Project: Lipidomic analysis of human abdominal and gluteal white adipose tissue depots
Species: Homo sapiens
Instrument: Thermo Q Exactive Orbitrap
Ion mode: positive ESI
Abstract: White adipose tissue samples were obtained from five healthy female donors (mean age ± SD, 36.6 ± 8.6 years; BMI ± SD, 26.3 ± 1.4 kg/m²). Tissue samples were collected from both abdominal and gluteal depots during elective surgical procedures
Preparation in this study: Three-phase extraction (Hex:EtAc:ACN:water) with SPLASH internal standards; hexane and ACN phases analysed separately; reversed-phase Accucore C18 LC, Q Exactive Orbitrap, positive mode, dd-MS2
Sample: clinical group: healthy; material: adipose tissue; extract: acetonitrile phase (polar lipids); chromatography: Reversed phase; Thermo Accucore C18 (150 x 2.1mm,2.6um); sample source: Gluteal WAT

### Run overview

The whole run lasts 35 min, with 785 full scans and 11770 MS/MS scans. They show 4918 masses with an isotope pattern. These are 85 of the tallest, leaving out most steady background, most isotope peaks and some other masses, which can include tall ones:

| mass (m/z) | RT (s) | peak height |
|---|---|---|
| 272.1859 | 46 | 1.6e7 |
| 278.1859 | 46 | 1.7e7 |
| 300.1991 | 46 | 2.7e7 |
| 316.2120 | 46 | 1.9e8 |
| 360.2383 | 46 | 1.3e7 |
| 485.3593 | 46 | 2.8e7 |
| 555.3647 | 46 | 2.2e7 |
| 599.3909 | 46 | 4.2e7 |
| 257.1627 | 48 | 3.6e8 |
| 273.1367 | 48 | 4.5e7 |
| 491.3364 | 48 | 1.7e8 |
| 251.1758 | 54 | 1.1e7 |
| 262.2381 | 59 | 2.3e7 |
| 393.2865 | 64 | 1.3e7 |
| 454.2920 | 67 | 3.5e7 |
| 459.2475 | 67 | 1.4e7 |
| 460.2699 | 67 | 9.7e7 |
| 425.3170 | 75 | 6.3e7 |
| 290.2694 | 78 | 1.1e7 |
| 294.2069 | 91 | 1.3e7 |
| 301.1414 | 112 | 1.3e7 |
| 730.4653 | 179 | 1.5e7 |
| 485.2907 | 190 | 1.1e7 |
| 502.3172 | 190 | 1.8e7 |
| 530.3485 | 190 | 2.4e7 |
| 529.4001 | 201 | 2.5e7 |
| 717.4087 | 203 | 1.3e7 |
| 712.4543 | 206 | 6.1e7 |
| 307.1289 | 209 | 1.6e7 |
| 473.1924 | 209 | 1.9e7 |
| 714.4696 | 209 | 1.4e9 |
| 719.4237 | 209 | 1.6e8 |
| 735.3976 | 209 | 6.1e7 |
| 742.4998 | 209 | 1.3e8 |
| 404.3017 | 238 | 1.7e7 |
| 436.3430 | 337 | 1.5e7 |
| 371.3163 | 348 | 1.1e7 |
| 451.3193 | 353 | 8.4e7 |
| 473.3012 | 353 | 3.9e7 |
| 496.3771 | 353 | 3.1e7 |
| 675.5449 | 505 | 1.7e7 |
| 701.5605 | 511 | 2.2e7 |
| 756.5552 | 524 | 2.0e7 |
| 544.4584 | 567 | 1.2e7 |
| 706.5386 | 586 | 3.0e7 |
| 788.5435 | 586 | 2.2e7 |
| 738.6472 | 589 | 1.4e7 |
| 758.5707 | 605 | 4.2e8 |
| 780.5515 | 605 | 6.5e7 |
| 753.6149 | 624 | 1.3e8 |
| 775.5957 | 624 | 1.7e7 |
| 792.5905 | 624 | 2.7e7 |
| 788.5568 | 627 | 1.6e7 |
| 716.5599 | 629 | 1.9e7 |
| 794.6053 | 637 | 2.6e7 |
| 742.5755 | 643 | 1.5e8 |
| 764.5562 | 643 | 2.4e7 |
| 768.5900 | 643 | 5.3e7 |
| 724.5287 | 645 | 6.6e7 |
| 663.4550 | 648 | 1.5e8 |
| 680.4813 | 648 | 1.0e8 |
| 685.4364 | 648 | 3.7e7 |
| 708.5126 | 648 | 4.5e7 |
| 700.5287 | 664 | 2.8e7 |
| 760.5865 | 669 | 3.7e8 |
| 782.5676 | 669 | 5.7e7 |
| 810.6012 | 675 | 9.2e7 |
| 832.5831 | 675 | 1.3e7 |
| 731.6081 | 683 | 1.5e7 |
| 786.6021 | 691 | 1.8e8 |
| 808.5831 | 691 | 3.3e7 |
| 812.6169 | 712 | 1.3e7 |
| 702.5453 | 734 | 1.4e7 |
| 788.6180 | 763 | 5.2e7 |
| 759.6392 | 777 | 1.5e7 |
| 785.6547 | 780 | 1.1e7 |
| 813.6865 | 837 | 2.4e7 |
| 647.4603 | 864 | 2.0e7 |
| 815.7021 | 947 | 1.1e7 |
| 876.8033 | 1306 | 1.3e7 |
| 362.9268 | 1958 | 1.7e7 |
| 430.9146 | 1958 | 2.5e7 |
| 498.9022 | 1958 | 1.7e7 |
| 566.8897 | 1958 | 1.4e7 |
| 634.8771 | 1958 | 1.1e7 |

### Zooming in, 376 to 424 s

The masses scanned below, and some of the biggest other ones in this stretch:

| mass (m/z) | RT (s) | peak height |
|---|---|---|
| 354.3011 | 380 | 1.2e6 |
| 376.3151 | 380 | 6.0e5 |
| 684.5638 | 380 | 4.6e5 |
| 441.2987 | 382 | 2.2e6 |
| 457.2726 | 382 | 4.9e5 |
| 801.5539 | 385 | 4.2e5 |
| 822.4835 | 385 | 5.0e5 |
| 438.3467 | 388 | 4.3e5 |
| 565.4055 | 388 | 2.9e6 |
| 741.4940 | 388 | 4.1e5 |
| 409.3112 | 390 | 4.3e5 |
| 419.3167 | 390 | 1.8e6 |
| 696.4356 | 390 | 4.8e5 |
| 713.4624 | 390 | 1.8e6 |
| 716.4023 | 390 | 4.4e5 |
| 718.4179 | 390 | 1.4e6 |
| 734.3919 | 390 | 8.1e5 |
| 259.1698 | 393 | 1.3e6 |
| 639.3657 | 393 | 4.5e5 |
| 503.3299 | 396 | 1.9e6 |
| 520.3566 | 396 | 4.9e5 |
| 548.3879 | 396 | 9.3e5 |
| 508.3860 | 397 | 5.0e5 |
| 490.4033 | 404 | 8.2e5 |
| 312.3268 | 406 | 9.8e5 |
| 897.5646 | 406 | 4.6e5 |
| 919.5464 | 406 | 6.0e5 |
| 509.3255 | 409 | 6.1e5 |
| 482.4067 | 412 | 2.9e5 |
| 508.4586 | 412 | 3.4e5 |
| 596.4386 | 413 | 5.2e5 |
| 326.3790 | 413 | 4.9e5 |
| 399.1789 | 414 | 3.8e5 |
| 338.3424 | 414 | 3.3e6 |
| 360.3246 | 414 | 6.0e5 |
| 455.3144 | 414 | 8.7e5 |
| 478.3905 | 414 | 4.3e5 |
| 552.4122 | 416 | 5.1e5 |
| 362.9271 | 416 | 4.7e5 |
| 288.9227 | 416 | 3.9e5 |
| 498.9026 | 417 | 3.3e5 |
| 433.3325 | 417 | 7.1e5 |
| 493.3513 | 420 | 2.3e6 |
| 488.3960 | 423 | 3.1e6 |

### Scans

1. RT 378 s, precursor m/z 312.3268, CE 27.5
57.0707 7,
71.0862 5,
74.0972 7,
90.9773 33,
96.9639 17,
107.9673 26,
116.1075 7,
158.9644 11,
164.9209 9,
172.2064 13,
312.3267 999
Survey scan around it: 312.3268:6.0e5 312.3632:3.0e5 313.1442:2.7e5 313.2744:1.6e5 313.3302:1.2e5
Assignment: Low-mass fragments fit 172.2064 C11H26N+, 116.1075 C6H14NO+, 74.0972 C4H12N+, 71.0862 C5H11+.

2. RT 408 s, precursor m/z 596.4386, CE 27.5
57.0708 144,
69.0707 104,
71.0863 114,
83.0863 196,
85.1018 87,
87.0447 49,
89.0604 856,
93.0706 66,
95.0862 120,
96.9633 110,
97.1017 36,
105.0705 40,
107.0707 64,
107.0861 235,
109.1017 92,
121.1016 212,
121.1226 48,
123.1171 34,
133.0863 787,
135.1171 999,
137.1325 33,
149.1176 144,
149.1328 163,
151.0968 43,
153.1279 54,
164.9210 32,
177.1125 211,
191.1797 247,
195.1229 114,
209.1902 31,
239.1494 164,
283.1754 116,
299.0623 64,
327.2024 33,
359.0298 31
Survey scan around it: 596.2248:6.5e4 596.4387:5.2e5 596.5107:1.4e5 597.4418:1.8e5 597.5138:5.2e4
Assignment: Tentative composition C30H62NO10+. Confidence 0.52.
Peak assignments:
- m/z 57.0708 C4H9+
- m/z 69.0707 C5H9+
- m/z 71.0863 C5H11+
- m/z 83.0863 C6H11+
- m/z 85.1018 C6H13+
- m/z 87.0447 C4H7O2+
- m/z 89.0604 C4H9O2+
- m/z 93.0706 C7H9+
- m/z 95.0862 C7H11+
- m/z 107.0707 C4H11O3+
- m/z 107.0861 C8H11+
- m/z 109.1017 C8H13+
- m/z 121.1016 C9H13+
- m/z 133.0863 C6H13O3+
- m/z 135.1171 C10H15+
- m/z 149.1176 C7H17O3+
- m/z 149.1328 C11H17+
- m/z 151.0968 C6H15O4+
- m/z 153.1279 C10H17O+
- m/z 177.1125 C8H17O4+
- m/z 191.1797 C14H23+
- m/z 195.1229 C8H19O5+
- m/z 239.1494 C10H23O6+
- m/z 283.1754 C12H27O7+

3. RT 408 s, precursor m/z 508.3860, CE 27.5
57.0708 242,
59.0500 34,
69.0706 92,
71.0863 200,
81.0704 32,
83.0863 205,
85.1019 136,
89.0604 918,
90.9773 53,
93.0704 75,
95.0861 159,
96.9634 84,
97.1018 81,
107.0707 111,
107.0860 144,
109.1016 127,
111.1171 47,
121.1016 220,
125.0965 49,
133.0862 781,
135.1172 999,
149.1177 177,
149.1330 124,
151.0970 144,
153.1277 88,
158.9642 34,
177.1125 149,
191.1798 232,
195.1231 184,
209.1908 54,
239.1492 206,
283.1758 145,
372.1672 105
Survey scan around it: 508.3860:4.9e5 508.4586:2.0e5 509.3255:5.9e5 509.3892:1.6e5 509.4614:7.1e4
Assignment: C26H54NO8+; most likely C26H50O8 as [M+NH4]+. No structure assigned. Confidence 0.77.
Peak assignments:
- m/z 57.0708 C4H9+
- m/z 69.0706 C5H9+
- m/z 71.0863 C5H11+
- m/z 83.0863 C6H11+
- m/z 85.1019 C6H13+
- m/z 89.0604 C4H9O2+
- m/z 93.0704 C7H9+
- m/z 95.0861 C7H11+
- m/z 97.1018 C7H13+
- m/z 107.0707 C4H11O3+
- m/z 107.0860 C8H11+
- m/z 109.1016 C8H13+
- m/z 111.1171 C8H15+
- m/z 121.1016 C9H13+
- m/z 125.0965 C8H13O+
- m/z 133.0862 C6H13O3+
- m/z 135.1172 C10H15+
- m/z 149.1177 C7H17O3+
- m/z 149.1330 C11H17+
- m/z 151.0970 C6H15O4+
- m/z 153.1277 C10H17O+
- m/z 177.1125 C8H17O4+
- m/z 191.1798 C14H23+
- m/z 195.1231 C8H19O5+
- m/z 209.1908 C14H25O+
- m/z 239.1492 C10H23O6+
- m/z 283.1758 C12H27O7+

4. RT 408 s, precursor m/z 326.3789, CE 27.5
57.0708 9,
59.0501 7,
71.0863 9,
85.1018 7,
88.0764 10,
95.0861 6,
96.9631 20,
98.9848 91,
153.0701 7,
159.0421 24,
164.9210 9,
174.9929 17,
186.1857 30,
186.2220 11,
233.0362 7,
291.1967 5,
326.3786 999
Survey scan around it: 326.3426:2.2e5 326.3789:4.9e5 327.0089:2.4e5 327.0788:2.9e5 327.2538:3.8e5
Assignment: Tentative composition C22H48N+.

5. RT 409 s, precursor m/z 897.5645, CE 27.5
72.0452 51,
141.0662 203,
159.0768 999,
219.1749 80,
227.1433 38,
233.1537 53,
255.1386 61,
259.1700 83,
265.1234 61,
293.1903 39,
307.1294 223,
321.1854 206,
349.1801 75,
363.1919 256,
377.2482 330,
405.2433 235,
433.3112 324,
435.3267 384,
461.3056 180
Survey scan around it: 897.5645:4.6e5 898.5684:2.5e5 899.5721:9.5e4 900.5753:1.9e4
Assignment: Low-mass fragments fit 159.0768 C6H11N2O3+, 141.0662 C6H9N2O2+.

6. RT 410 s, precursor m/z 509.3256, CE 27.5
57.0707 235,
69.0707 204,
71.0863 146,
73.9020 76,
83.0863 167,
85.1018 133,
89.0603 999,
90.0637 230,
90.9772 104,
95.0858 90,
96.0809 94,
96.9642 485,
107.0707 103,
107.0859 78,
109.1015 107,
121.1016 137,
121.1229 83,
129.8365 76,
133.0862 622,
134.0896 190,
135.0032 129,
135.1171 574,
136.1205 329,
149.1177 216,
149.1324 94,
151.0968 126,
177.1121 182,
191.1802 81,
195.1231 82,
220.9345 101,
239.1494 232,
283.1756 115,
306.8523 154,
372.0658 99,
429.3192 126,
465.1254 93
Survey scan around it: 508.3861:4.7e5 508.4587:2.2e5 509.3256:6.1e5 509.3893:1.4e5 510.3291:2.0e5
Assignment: Tentative composition C27H50KO6+.
Peak assignments:
- m/z 57.0707 C4H9+
- m/z 69.0707 C5H9+
- m/z 71.0863 C5H11+
- m/z 83.0863 C6H11+
- m/z 85.1018 C6H13+
- m/z 95.0858 C7H11+
- m/z 107.0707 C4H11O3+
- m/z 107.0859 C8H11+
- m/z 109.1015 C8H13+
- m/z 121.1016 C9H13+
- m/z 135.1171 C10H15+
- m/z 149.1177 C7H17O3+
- m/z 149.1324 C11H17+
- m/z 151.0968 C6H15O4+
- m/z 191.1802 C14H23+
- m/z 195.1231 C8H19O5+
- m/z 239.1494 C10H23O6+

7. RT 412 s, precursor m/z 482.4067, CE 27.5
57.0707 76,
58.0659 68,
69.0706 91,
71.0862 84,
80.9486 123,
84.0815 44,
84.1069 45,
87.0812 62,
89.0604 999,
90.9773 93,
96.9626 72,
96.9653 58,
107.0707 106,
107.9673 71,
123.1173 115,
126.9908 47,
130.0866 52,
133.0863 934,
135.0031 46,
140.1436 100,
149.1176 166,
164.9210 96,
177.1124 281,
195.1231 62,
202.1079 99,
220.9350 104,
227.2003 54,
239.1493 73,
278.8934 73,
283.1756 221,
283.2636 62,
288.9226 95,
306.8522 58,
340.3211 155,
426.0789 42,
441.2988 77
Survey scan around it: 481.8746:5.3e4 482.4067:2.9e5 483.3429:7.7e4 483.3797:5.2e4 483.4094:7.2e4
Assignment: C25H56NO7+; most likely C25H52O7 as [M+NH4]+. No structure assigned. Confidence 0.84. Likely class: Organooxygen compounds.
Structure candidates for C25H52O7 [M+NH4]+, most likely first:
- 0.14 CCCCCCCCCCCCCOCCOCCOCCOCCOCCOCCO
- 0.08 CCCCCCCCCCCC(C)OCCOCCOCCOCCOCCOCCO (in silico)
- 0.78 none of these
Peak assignments:
- m/z 57.0707 C4H9+
- m/z 69.0706 C5H9+
- m/z 71.0862 C5H11+
- m/z 87.0812 C5H11O+
- m/z 107.0707 C4H11O3+
- m/z 123.1173 C9H15+
- m/z 149.1176 C7H17O3+
- m/z 195.1231 C8H19O5+
- m/z 202.1079 C9H16NO4+
- m/z 227.2003 C14H27O2+
- m/z 239.1493 C10H23O6+
- m/z 283.1756 C12H27O7+ (loss of C13H29N)

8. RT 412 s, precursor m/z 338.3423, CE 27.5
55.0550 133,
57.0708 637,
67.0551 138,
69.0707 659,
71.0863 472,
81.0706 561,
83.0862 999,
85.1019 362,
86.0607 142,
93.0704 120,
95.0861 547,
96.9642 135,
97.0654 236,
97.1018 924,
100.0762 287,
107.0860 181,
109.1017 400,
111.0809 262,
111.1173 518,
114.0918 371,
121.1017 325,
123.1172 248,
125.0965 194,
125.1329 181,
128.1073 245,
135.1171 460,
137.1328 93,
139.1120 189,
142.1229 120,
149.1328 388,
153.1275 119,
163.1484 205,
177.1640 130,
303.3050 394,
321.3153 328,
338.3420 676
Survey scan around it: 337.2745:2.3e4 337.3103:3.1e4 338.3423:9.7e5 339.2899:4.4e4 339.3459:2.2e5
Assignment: C22H44NO+; most likely C22H43NO as [M+H]+. No structure assigned. Confidence 0.95. Likely class: Fatty Acyls.
Peak assignments:
- m/z 55.0550 C4H7+
- m/z 57.0708 C4H9+
- m/z 67.0551 C5H7+
- m/z 69.0707 C5H9+
- m/z 71.0863 C5H11+
- m/z 81.0706 C6H9+
- m/z 83.0862 C6H11+
- m/z 85.1019 C6H13+
- m/z 86.0607 C4H8NO+
- m/z 93.0704 C7H9+
- m/z 95.0861 C7H11+
- m/z 97.0654 C6H9O+
- m/z 97.1018 C7H13+
- m/z 100.0762 C5H10NO+
- m/z 107.0860 C8H11+
- m/z 109.1017 C8H13+
- m/z 111.0809 C7H11O+
- m/z 111.1173 C8H15+
- m/z 114.0918 C6H12NO+
- m/z 121.1017 C9H13+
- m/z 123.1172 C9H15+
- m/z 125.0965 C8H13O+
- m/z 125.1329 C9H17+
- m/z 128.1073 C7H14NO+
- m/z 135.1171 C10H15+
- m/z 137.1328 C10H17+
- m/z 139.1120 C9H15O+ (loss of C13H29N)
- m/z 142.1229 C8H16NO+ (loss of C14H28)
- m/z 149.1328 C11H17+
- m/z 153.1275 C10H17O+ (loss of C12H27N)
- m/z 163.1484 C12H19+
- m/z 177.1640 C13H21+
- m/z 303.3050 C22H39+ (loss of H2O + NH3)
- m/z 321.3153 C22H41O+ (loss of NH3)
- m/z 338.3420 C22H44NO+ precursor

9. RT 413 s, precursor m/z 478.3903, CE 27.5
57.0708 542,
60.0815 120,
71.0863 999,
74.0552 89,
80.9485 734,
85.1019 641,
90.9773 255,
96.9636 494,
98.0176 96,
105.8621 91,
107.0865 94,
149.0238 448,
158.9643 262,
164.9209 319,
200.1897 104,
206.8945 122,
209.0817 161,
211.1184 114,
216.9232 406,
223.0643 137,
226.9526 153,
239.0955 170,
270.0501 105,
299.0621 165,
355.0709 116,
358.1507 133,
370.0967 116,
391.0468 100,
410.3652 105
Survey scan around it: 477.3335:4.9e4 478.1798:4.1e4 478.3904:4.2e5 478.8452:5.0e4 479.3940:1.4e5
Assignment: Tentative composition C29H52NO4+. This scan alone may not settle the call. Some main peaks are unassigned, so the spectrum may be mixed.

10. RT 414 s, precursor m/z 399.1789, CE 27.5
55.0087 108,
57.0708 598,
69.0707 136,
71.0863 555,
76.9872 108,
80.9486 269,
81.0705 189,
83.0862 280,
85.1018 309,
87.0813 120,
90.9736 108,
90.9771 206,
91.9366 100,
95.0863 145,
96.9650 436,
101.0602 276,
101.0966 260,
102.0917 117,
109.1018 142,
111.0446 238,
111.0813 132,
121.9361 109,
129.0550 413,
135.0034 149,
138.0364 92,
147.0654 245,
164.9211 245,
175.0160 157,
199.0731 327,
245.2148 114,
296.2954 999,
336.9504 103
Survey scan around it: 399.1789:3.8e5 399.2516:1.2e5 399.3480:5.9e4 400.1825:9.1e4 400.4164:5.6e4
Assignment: Ion formula C18H32KO7+; adduct and structure open. Confidence 0.97. Likely class: Carboxylic acids and derivatives. Another ion of the same compound would help confirm this.
Peak assignments:
- m/z 57.0708 C4H9+
- m/z 69.0707 C5H9+
- m/z 71.0863 C5H11+
- m/z 81.0705 C6H9+
- m/z 83.0862 C6H11+
- m/z 85.1018 C6H13+
- m/z 87.0813 C5H11O+
- m/z 95.0863 C7H11+
- m/z 101.0602 C5H9O2+
- m/z 101.0966 C6H13O+
- m/z 109.1018 C8H13+
- m/z 111.0446 C6H7O2+
- m/z 111.0813 C7H11O+
- m/z 129.0550 C6H9O3+
- m/z 147.0654 C6H11O4+
- m/z 175.0160 C8H8KO2+
- m/z 199.0731 C8H16KO3+

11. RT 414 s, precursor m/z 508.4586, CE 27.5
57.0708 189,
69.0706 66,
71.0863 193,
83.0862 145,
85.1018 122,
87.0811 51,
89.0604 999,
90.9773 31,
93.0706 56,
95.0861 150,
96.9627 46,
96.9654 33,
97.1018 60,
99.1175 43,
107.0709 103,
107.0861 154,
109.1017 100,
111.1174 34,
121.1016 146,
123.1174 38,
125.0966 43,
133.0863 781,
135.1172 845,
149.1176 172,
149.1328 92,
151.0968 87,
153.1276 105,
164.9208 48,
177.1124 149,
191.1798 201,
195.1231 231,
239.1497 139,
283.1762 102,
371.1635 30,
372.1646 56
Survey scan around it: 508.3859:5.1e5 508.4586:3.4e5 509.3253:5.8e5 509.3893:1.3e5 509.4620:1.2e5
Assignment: Tentative composition C28H62NO6+. This spectrum alone may not be enough to confirm it. Confidence 0.83. The spectrum may be mixed.
Structure candidates for C28H58O6 [M+NH4]+, most likely first:
- 0.32 2-[2-[2-[2-(2-octadecoxyethoxy)ethoxy]ethoxy]ethoxy]ethanol, CCCCCCCCCCCCCCCCCCOCCOCCOCCOCCOCCO
- 0.68 none of these
Peak assignments:
- m/z 57.0708 C4H9+
- m/z 69.0706 C5H9+
- m/z 71.0863 C5H11+
- m/z 83.0862 C6H11+
- m/z 85.1018 C6H13+
- m/z 87.0811 C5H11O+
- m/z 93.0706 C7H9+
- m/z 95.0861 C7H11+
- m/z 97.1018 C7H13+
- m/z 99.1175 C7H15+
- m/z 107.0709 C4H11O3+
- m/z 107.0861 C8H11+
- m/z 109.1017 C8H13+
- m/z 121.1016 C9H13+
- m/z 125.0966 C8H13O+
- m/z 135.1172 C10H15+
- m/z 149.1176 C7H17O3+
- m/z 149.1328 C11H17+
- m/z 151.0968 C6H15O4+
- m/z 153.1276 C10H17O+
- m/z 191.1798 C14H23+
- m/z 195.1231 C8H19O5+
- m/z 239.1497 C10H23O6+

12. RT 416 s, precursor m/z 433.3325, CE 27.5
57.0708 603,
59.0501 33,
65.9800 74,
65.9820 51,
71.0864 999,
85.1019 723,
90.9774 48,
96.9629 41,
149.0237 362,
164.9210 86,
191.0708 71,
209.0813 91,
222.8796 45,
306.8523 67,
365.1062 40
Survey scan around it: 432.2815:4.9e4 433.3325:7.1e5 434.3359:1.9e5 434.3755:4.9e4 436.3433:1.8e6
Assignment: C27H45O4+; most likely C27H44O4 as [M+H]+. No structure assigned. Confidence 0.89. Likely class: Benzene and substituted derivatives.
Structure candidates for C27H44O4 [M+H]+, most likely first:
- 0.14 CC(C)CCCCCCCOC(=O)c1ccccc1C(=O)OCCCCCCC(C)C
- 0.09 2-O-decyl 1-O-nonyl benzene-1,2-dicarboxylate, CCCCCCCCCCOC(=O)c1ccccc1C(=O)OCCCCCCCCC
- 0.77 none of these
Peak assignments:
- m/z 57.0708 C4H9+
- m/z 71.0864 C5H11+
- m/z 85.1019 C6H13+
- m/z 149.0237 C8H5O3+
- m/z 191.0708 C11H11O3+
- m/z 209.0813 C11H13O4+

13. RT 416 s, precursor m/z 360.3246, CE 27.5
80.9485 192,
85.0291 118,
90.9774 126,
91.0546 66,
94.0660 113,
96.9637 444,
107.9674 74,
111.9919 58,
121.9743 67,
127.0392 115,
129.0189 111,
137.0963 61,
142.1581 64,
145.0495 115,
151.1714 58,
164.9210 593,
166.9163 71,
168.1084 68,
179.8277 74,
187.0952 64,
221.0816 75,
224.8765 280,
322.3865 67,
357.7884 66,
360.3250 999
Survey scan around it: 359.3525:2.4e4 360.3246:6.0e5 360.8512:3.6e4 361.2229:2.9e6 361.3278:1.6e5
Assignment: Appears at about the same time as scan 8, and the two masses fit one molecule, C22H43NO, as [M+H]+ there and [M+Na]+ here. Without that clue: Low-mass fragments fit 137.0963 C9H13O+, 129.0189 C5H5O4+, 127.0392 C6H7O3+, 91.0546 C7H7+, 85.0291 C4H5O2+.

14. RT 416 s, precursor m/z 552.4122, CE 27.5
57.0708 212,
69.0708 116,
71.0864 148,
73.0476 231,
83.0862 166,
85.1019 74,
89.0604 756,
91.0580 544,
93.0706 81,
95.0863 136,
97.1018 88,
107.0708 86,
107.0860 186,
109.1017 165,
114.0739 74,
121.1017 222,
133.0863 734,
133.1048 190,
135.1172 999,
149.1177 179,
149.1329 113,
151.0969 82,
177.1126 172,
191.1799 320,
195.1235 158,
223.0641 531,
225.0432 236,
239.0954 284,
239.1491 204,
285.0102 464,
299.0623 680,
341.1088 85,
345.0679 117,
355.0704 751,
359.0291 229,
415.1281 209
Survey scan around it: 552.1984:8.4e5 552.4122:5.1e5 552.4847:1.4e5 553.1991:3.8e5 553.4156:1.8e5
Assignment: Tentative composition C28H58NO9+. This spectrum alone may not be enough to confirm it. Confidence 0.78. The spectrum may be mixed.
Structure candidates for C28H54O9 [M+NH4]+, most likely first:
- 0.10 CCCCCCCCCCCCCOCCOCCOCCOCCOCCOC(=O)CCC(=O)OC (in silico)
- 0.90 none of these
Peak assignments:
- m/z 57.0708 C4H9+
- m/z 69.0708 C5H9+
- m/z 71.0864 C5H11+
- m/z 83.0862 C6H11+
- m/z 85.1019 C6H13+
- m/z 89.0604 C4H9O2+
- m/z 93.0706 C7H9+
- m/z 95.0863 C7H11+
- m/z 97.1018 C7H13+
- m/z 107.0708 C4H11O3+
- m/z 107.0860 C8H11+
- m/z 109.1017 C8H13+
- m/z 121.1017 C9H13+
- m/z 133.0863 C6H13O3+
- m/z 135.1172 C10H15+
- m/z 149.1177 C7H17O3+
- m/z 149.1329 C11H17+
- m/z 151.0969 C6H15O4+
- m/z 177.1126 C8H17O4+
- m/z 191.1799 C14H23+
- m/z 195.1235 C8H19O5+
- m/z 239.1491 C10H23O6+

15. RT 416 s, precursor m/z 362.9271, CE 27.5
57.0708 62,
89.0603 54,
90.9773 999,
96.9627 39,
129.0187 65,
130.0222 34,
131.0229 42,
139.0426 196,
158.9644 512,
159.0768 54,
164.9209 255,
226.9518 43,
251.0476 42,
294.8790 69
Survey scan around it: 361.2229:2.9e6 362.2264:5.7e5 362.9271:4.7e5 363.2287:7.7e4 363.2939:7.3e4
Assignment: Likely salt cluster ion. Confidence 0.94.

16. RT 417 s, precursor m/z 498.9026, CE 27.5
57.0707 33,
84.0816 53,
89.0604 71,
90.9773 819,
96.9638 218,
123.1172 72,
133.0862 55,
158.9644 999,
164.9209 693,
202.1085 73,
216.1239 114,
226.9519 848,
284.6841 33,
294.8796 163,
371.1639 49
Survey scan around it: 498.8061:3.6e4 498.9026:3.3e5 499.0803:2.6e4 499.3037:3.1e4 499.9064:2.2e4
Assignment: Likely salt cluster ion. Confidence 0.80.

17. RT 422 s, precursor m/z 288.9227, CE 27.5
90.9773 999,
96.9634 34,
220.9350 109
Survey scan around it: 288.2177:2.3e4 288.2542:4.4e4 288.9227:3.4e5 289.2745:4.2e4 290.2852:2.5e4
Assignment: Likely inorganic or metal-containing ion. Confidence 0.80.

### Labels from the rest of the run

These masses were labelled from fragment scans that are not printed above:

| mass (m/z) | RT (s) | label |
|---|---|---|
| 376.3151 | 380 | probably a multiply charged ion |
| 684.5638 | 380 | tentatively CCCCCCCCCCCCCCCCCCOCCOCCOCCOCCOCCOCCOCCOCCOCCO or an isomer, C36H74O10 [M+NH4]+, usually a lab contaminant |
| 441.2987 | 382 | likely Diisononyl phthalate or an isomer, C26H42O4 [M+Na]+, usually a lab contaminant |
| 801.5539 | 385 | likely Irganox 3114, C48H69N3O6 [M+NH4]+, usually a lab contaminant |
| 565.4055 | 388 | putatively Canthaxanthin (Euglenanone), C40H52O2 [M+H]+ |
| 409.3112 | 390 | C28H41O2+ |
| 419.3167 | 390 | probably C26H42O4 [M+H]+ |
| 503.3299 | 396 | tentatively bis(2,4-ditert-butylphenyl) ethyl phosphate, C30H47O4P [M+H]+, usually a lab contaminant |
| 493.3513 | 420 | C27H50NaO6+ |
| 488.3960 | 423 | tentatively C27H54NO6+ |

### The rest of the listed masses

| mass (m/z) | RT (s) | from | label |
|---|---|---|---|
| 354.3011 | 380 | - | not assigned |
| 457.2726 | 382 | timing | probably [M+K]+ of the molecule that gives 441.2987 (likely Diisononyl phthalate or an isomer), usually a lab contaminant |
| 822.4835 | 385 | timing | probably [M+K]+ of the molecule that gives 801.5539 (likely Irganox 3114), usually a lab contaminant |
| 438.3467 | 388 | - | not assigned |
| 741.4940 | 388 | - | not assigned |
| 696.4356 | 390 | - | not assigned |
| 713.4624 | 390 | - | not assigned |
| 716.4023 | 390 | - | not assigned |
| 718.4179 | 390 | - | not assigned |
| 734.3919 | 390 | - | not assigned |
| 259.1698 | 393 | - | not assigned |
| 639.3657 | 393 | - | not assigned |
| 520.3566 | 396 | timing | probably [M+NH4]+ of the molecule that gives 503.3299 (tentatively bis(2,4-ditert-butylphenyl) ethyl phosphate), usually a lab contaminant |
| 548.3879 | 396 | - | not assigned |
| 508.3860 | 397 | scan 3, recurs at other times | probably C26H50O8 [M+NH4]+ (perhaps background, or a peak's tail) |
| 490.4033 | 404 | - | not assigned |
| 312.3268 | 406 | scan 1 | not assigned |
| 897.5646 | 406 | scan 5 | not assigned |
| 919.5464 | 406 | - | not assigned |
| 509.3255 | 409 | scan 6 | tentatively C27H50KO6+ |
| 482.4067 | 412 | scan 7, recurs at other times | probably C25H52O7 [M+NH4]+ (perhaps background, or a peak's tail) |
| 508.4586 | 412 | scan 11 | tentatively C28H62NO6+ (the spectrum may be mixed), in a PEG-type series, so probably a contaminant |
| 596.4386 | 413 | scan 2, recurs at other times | tentatively C30H62NO10+ (perhaps background, or a peak's tail) |
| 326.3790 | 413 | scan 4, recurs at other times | tentatively C22H48N+ (perhaps background, or a peak's tail) |
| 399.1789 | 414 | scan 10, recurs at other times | probably C18H32KO7+ (perhaps background, or a peak's tail) |
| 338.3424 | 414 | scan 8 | probably C22H43NO [M+H]+ |
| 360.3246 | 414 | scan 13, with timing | probably [M+Na]+ of the molecule that gives 338.3424 (C22H43NO) |
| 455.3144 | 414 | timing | probably [M+Na]+ of the molecule that gives 433.3325 (C27H44O4) |
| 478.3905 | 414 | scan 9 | tentatively C29H52NO4+ (the spectrum may be mixed) |
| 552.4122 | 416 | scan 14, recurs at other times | tentatively C28H58NO9+ (the spectrum may be mixed) (perhaps background, or a peak's tail) |
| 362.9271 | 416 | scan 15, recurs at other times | probably a salt cluster ion (perhaps background, or a peak's tail) |
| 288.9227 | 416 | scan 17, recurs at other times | probably an inorganic or metal-containing ion (perhaps background, or a peak's tail) |
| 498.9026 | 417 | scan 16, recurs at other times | probably a salt cluster ion (perhaps background, or a peak's tail) |
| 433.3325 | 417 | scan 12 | probably C27H44O4 [M+H]+ |

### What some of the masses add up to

- At 382 s, 2 masses probably come from one molecule, likely Diisononyl phthalate or an isomer (C26H42O4), usually a lab contaminant: 441.2987 [M+Na]+ and 457.2726 [M+K]+.
- At 385 s, 2 masses probably come from one molecule, likely Irganox 3114 (C48H69N3O6), usually a lab contaminant: 801.5539 [M+NH4]+ and 822.4835 [M+K]+.
- At 396 s, 2 masses probably come from one molecule, tentatively bis(2,4-ditert-butylphenyl) ethyl phosphate (C30H47O4P), usually a lab contaminant: 503.3299 [M+H]+ and 520.3566 [M+NH4]+.
- At 414 s, 2 masses probably come from one molecule, C22H43NO: 338.3424 [M+H]+ and 360.3246 [M+Na]+.
- At 417 s, 2 masses probably come from one molecule, C27H44O4: 433.3325 [M+H]+ and 455.3144 [M+Na]+.